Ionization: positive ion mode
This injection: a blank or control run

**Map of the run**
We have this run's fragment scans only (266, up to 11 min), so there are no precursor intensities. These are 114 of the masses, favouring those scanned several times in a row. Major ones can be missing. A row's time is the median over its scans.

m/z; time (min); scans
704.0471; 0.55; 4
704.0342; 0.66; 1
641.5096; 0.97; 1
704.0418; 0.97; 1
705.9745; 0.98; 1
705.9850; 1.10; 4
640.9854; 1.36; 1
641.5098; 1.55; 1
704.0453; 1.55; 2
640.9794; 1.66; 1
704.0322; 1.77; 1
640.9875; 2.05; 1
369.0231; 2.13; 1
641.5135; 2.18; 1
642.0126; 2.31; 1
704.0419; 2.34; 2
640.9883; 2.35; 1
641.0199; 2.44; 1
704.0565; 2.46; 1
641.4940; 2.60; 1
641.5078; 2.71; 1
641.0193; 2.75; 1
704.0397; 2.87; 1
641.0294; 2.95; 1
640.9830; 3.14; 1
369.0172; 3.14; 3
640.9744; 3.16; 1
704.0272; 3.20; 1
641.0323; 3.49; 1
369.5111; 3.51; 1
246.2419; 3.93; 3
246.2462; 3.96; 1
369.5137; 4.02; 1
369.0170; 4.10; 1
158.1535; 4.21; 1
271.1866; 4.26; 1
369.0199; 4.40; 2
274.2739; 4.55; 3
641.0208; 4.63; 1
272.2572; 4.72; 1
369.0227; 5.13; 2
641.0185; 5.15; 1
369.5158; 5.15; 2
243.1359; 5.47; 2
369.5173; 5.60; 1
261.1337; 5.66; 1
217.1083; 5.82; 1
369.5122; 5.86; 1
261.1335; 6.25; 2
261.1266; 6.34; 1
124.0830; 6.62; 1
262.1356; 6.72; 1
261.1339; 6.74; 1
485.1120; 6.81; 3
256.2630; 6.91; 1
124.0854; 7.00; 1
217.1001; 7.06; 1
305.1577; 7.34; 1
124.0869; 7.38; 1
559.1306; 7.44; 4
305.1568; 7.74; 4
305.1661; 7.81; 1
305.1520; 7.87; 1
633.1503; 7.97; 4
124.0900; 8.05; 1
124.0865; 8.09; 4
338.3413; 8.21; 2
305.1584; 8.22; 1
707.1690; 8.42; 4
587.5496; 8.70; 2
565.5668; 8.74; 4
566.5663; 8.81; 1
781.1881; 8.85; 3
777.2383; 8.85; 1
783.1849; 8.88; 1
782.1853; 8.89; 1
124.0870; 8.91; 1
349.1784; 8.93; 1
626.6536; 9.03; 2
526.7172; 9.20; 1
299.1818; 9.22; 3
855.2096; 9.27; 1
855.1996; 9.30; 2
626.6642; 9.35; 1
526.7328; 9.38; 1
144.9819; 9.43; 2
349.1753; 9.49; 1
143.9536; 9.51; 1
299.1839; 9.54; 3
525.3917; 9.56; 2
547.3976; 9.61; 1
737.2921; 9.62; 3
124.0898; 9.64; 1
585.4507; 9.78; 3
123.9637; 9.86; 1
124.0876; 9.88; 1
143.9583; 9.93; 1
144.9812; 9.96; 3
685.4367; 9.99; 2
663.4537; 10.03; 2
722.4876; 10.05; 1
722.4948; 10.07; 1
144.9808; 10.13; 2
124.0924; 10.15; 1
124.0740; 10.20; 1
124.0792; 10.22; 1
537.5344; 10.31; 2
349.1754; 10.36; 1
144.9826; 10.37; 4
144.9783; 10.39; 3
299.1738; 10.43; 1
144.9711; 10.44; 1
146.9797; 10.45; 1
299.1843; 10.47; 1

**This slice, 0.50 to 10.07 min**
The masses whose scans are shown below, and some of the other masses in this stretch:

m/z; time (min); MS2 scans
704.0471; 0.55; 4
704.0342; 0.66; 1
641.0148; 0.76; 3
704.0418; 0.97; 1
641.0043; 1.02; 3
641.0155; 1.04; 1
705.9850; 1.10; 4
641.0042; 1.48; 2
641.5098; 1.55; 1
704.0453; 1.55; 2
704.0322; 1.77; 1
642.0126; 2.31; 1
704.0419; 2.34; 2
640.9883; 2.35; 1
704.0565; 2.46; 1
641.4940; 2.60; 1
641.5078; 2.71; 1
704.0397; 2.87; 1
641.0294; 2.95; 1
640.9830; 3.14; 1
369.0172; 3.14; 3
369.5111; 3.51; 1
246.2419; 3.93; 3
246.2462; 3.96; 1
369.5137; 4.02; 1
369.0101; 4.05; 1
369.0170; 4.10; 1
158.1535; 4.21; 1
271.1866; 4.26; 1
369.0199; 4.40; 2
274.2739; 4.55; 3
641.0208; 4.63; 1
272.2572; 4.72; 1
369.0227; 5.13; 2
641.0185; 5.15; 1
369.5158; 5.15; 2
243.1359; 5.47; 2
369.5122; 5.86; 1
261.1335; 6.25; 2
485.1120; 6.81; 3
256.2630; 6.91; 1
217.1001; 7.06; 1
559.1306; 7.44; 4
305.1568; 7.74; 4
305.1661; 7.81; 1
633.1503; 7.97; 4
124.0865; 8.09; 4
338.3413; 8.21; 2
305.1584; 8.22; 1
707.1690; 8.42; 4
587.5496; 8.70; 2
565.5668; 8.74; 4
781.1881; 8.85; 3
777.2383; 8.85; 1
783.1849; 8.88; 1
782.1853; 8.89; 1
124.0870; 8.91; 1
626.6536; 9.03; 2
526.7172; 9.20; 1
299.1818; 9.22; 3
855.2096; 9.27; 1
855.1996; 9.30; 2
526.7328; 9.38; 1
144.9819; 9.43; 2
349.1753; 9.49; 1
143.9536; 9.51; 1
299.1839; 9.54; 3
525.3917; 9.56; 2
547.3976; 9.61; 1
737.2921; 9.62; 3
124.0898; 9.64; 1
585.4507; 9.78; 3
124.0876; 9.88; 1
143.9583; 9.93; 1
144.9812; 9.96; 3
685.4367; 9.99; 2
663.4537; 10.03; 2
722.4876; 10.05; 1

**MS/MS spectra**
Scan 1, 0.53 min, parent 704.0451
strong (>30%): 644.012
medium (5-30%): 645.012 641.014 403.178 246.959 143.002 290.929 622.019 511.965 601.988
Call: C20H23FN5O18S2+ fits the precursor's mass; [M+H]+ of C20H22FN5O18S2. Structure not assigned.
Peak formulas, by exact mass:
  m/z 644.012 C19H19FN3O17S2+ loss of CH4N2O
  m/z 641.014 C19H18FN4O16S2+ loss of CH5NO2

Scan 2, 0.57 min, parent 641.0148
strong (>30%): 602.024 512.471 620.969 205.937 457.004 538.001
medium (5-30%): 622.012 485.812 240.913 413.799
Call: Reads as inorganic or metal-containing ion.

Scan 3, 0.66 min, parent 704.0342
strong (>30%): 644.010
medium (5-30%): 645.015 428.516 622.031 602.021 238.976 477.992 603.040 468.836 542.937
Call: Best formula C18H20F3N3O21S as [M+H]+; not identified further.
Peak formulas, by exact mass:
  m/z 644.010 C16H17F3N3O19S+ loss of C2H4O2

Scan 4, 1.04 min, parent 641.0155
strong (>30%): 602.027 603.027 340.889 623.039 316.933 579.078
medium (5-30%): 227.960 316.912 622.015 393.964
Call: Reads as inorganic or metal-containing ion.

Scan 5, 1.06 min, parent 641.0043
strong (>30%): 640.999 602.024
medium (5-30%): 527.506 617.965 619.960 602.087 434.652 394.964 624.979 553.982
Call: Reads as inorganic or metal-containing ion.

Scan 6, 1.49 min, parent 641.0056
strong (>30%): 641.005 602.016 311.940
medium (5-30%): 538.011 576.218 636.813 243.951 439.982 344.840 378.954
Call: Reads as inorganic or metal-containing ion.

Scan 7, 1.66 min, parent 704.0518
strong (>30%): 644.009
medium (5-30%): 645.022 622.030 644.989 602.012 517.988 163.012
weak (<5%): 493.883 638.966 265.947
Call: Ion C19H22BrF3N9O12+; neutral C19H21BrF3N9O12, RDBE 12; structure open.
Peak formulas, by exact mass:
  m/z 645.022 C16H18BrF2N9O12+•

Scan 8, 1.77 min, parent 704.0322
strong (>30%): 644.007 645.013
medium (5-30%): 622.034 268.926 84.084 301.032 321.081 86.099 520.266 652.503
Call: The ion is best explained as C19H22F3NO22P+.
Peak formulas, by exact mass:
  m/z 644.007 C17H18F3NO20P+ loss of C2H4O2

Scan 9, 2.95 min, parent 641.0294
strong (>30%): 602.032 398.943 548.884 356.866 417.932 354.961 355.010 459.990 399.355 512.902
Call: Reads as inorganic or metal-containing ion.

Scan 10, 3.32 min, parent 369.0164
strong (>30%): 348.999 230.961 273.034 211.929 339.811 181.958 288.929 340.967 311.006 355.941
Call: Reads as inorganic or metal-containing ion.

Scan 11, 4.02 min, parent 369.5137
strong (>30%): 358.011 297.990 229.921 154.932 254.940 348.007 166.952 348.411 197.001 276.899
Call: Reads as inorganic or metal-containing ion.

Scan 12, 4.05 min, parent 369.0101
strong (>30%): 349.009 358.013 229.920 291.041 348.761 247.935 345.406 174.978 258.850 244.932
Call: Reads as inorganic or metal-containing ion.

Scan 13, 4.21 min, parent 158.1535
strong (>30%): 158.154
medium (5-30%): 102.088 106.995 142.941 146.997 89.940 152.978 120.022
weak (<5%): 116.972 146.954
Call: Ion formula C9H20NO+; adduct and structure open. This scan alone may not settle the call.

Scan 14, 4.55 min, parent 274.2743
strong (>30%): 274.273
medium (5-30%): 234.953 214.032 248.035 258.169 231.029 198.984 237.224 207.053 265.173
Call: Ion formula probably C16H36NO2+.

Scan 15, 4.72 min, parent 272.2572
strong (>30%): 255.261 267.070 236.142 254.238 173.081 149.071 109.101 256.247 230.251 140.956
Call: Ion formula probably C16H34NO2+. This scan alone may not settle the call. Some main peaks are unassigned, so the spectrum may be mixed.

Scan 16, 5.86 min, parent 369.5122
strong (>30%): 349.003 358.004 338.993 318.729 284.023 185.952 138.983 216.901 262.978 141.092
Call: Reads as inorganic or metal-containing ion.

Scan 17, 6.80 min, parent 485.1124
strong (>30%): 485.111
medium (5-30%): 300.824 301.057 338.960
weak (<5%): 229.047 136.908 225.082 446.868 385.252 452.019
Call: Ion formula C23H21F3N2NaO3S+; adduct and structure open. Another ion of the same compound would help confirm this.

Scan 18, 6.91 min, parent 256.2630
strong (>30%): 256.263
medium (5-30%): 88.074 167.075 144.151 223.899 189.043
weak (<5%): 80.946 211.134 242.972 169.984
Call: Ion formula probably C16H34NO+.

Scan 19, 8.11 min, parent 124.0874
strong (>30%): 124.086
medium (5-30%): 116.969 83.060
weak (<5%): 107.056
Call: Ion formula probably C6H10N3+.

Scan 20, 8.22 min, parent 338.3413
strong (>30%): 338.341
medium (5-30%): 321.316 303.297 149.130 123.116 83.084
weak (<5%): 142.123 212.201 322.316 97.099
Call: Probably FA 22:1 amide, C22H43NO, as [M+H]+.

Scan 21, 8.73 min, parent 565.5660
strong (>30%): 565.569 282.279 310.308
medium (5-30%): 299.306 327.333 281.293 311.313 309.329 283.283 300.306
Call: Ion formula C36H73N2O2+; adduct and structure open. This scan alone may not settle the call.

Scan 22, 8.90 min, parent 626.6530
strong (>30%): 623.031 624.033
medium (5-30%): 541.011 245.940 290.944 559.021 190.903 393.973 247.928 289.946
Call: Reads as inorganic or metal-containing ion.

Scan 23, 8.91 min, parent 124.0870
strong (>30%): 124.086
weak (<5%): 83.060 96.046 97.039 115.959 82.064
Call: Ion formula C6H10N3+; adduct and structure open.

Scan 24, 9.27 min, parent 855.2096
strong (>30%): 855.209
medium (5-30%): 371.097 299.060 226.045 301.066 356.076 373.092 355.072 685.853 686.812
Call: Ion formula probably C42H40NaO18+.
Peak formulas, by exact mass:
  m/z 855.209 precursor
  m/z 373.092 C19H17O8+
  m/z 371.097 C16H19O10+
  m/z 301.066 C14H14NaO6+
  m/z 299.060 C9H15O11+

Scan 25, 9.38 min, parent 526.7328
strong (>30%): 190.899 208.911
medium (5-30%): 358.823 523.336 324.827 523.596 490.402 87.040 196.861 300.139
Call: Reads as inorganic or metal-containing ion.

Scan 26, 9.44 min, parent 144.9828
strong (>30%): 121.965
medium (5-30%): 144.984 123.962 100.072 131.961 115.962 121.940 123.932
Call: Reads as inorganic or metal-containing ion.

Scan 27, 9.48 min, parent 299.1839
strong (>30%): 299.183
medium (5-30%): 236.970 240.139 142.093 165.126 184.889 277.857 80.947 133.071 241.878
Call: Ion formula probably C16H27O5+. This scan alone may not settle the call.

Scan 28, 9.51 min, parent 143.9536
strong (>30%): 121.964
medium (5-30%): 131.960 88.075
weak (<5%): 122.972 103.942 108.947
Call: Reads as inorganic or metal-containing ion.

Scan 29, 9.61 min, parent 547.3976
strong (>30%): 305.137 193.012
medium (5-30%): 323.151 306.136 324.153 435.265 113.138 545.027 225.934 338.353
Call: Ion formula C33H55O6+; adduct and structure open. This scan alone may not settle the call.
Peak formulas, by exact mass:
  m/z 305.137 C17H21O5+
Candidates for C33H54O6 [M+H]+, with the chance of each:
  0.17 Tris(2-ethylhexyl)trimellitate, CCCCC(CC)COC(=O)c1ccc(C(=O)OCC(CC)CCCC)c(C(=O)OCC(CC)CCCC)c1
  0.10 trioctyl benzene-1,2,4-tricarboxylate, CCCCCCCCOC(=O)c1ccc(C(=O)OCCCCCCCC)c(C(=O)OCCCCCCCC)c1
  0.73 not listed

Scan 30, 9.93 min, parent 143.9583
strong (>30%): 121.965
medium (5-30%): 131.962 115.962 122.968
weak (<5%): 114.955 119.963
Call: Reads as inorganic or metal-containing ion. This scan alone may not settle the call.

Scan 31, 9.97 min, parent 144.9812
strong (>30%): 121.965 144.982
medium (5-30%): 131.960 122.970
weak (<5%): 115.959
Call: Ion formula probably C2H7ClO3P+. This scan alone may not settle the call. Some main peaks are unassigned, so the spectrum may be mixed.

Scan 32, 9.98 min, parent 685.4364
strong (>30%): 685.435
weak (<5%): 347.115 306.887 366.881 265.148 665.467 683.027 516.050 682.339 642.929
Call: Ion formula C42H63NaO4P+; adduct and structure open. Another ion of the same compound would help confirm this.

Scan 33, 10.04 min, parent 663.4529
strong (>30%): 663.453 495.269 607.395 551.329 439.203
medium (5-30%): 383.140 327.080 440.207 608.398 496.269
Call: Ion formula C42H64O4P+; adduct and structure open.

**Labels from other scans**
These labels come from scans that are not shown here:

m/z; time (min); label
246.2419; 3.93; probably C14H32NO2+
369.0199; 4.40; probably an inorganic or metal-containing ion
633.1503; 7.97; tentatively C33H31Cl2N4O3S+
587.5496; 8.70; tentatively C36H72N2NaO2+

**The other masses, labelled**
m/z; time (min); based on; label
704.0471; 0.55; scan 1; probably C20H22FN5O18S2 [M+H]+
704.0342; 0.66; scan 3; probably C18H20F3N3O21S [M+H]+
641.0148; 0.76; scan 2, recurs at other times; probably an inorganic or metal-containing ion (perhaps background, or a peak's tail)
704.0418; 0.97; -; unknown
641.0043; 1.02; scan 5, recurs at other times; probably an inorganic or metal-containing ion (perhaps background, or a peak's tail)
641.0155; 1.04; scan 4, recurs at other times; probably an inorganic or metal-containing ion (perhaps background, or a peak's tail)
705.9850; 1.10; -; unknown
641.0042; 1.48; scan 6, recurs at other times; probably an inorganic or metal-containing ion (perhaps background, or a peak's tail)
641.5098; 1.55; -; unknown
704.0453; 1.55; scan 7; C19H22BrF3N9O12+
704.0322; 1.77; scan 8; C19H22F3NO22P+
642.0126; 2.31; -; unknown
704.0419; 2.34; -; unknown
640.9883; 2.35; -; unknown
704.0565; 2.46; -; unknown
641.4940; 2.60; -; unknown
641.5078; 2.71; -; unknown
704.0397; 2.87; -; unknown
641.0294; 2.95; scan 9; probably an inorganic or metal-containing ion
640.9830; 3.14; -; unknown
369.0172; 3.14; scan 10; probably an inorganic or metal-containing ion
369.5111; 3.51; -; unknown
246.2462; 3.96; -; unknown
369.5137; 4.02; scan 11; probably an inorganic or metal-containing ion
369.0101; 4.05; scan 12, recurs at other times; probably an inorganic or metal-containing ion (perhaps background, or a peak's tail)
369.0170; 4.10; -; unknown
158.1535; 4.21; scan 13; probably C9H20NO+
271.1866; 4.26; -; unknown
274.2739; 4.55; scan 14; tentatively C16H36NO2+
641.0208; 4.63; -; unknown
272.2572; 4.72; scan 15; tentatively C16H34NO2+ (the spectrum may be mixed)
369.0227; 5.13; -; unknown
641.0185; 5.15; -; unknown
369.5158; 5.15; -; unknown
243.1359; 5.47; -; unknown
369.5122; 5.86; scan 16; probably an inorganic or metal-containing ion
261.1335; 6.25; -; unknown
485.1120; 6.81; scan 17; probably C23H21F3N2NaO3S+
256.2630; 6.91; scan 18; tentatively C16H34NO+
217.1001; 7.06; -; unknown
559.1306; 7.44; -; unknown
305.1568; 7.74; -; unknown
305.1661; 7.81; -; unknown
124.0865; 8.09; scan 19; tentatively C6H10N3+
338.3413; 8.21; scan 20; likely FA 22:1 amide, C22H43NO [M+H]+, usually a lab contaminant
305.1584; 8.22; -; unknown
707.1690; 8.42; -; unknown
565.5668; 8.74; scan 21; probably C36H73N2O2+
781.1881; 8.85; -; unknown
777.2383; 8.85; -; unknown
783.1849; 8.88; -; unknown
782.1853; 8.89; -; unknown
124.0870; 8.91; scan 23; probably C6H10N3+
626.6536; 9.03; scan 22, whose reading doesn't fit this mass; unknown
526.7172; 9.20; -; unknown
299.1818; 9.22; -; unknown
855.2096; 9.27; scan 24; tentatively C42H40NaO18+
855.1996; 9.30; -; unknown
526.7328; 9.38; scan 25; probably an inorganic or metal-containing ion
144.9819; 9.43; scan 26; probably an inorganic or metal-containing ion
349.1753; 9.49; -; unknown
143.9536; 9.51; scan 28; probably an inorganic or metal-containing ion
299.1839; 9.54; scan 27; tentatively C16H27O5+
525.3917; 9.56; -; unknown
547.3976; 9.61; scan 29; probably C33H55O6+
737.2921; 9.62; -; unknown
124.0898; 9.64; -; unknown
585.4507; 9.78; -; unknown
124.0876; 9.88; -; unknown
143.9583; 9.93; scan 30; probably an inorganic or metal-containing ion
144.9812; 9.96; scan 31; tentatively C2H7ClO3P+ (the spectrum may be mixed)
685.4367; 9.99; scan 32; probably C42H63NaO4P+
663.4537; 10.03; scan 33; probably C42H64O4P+
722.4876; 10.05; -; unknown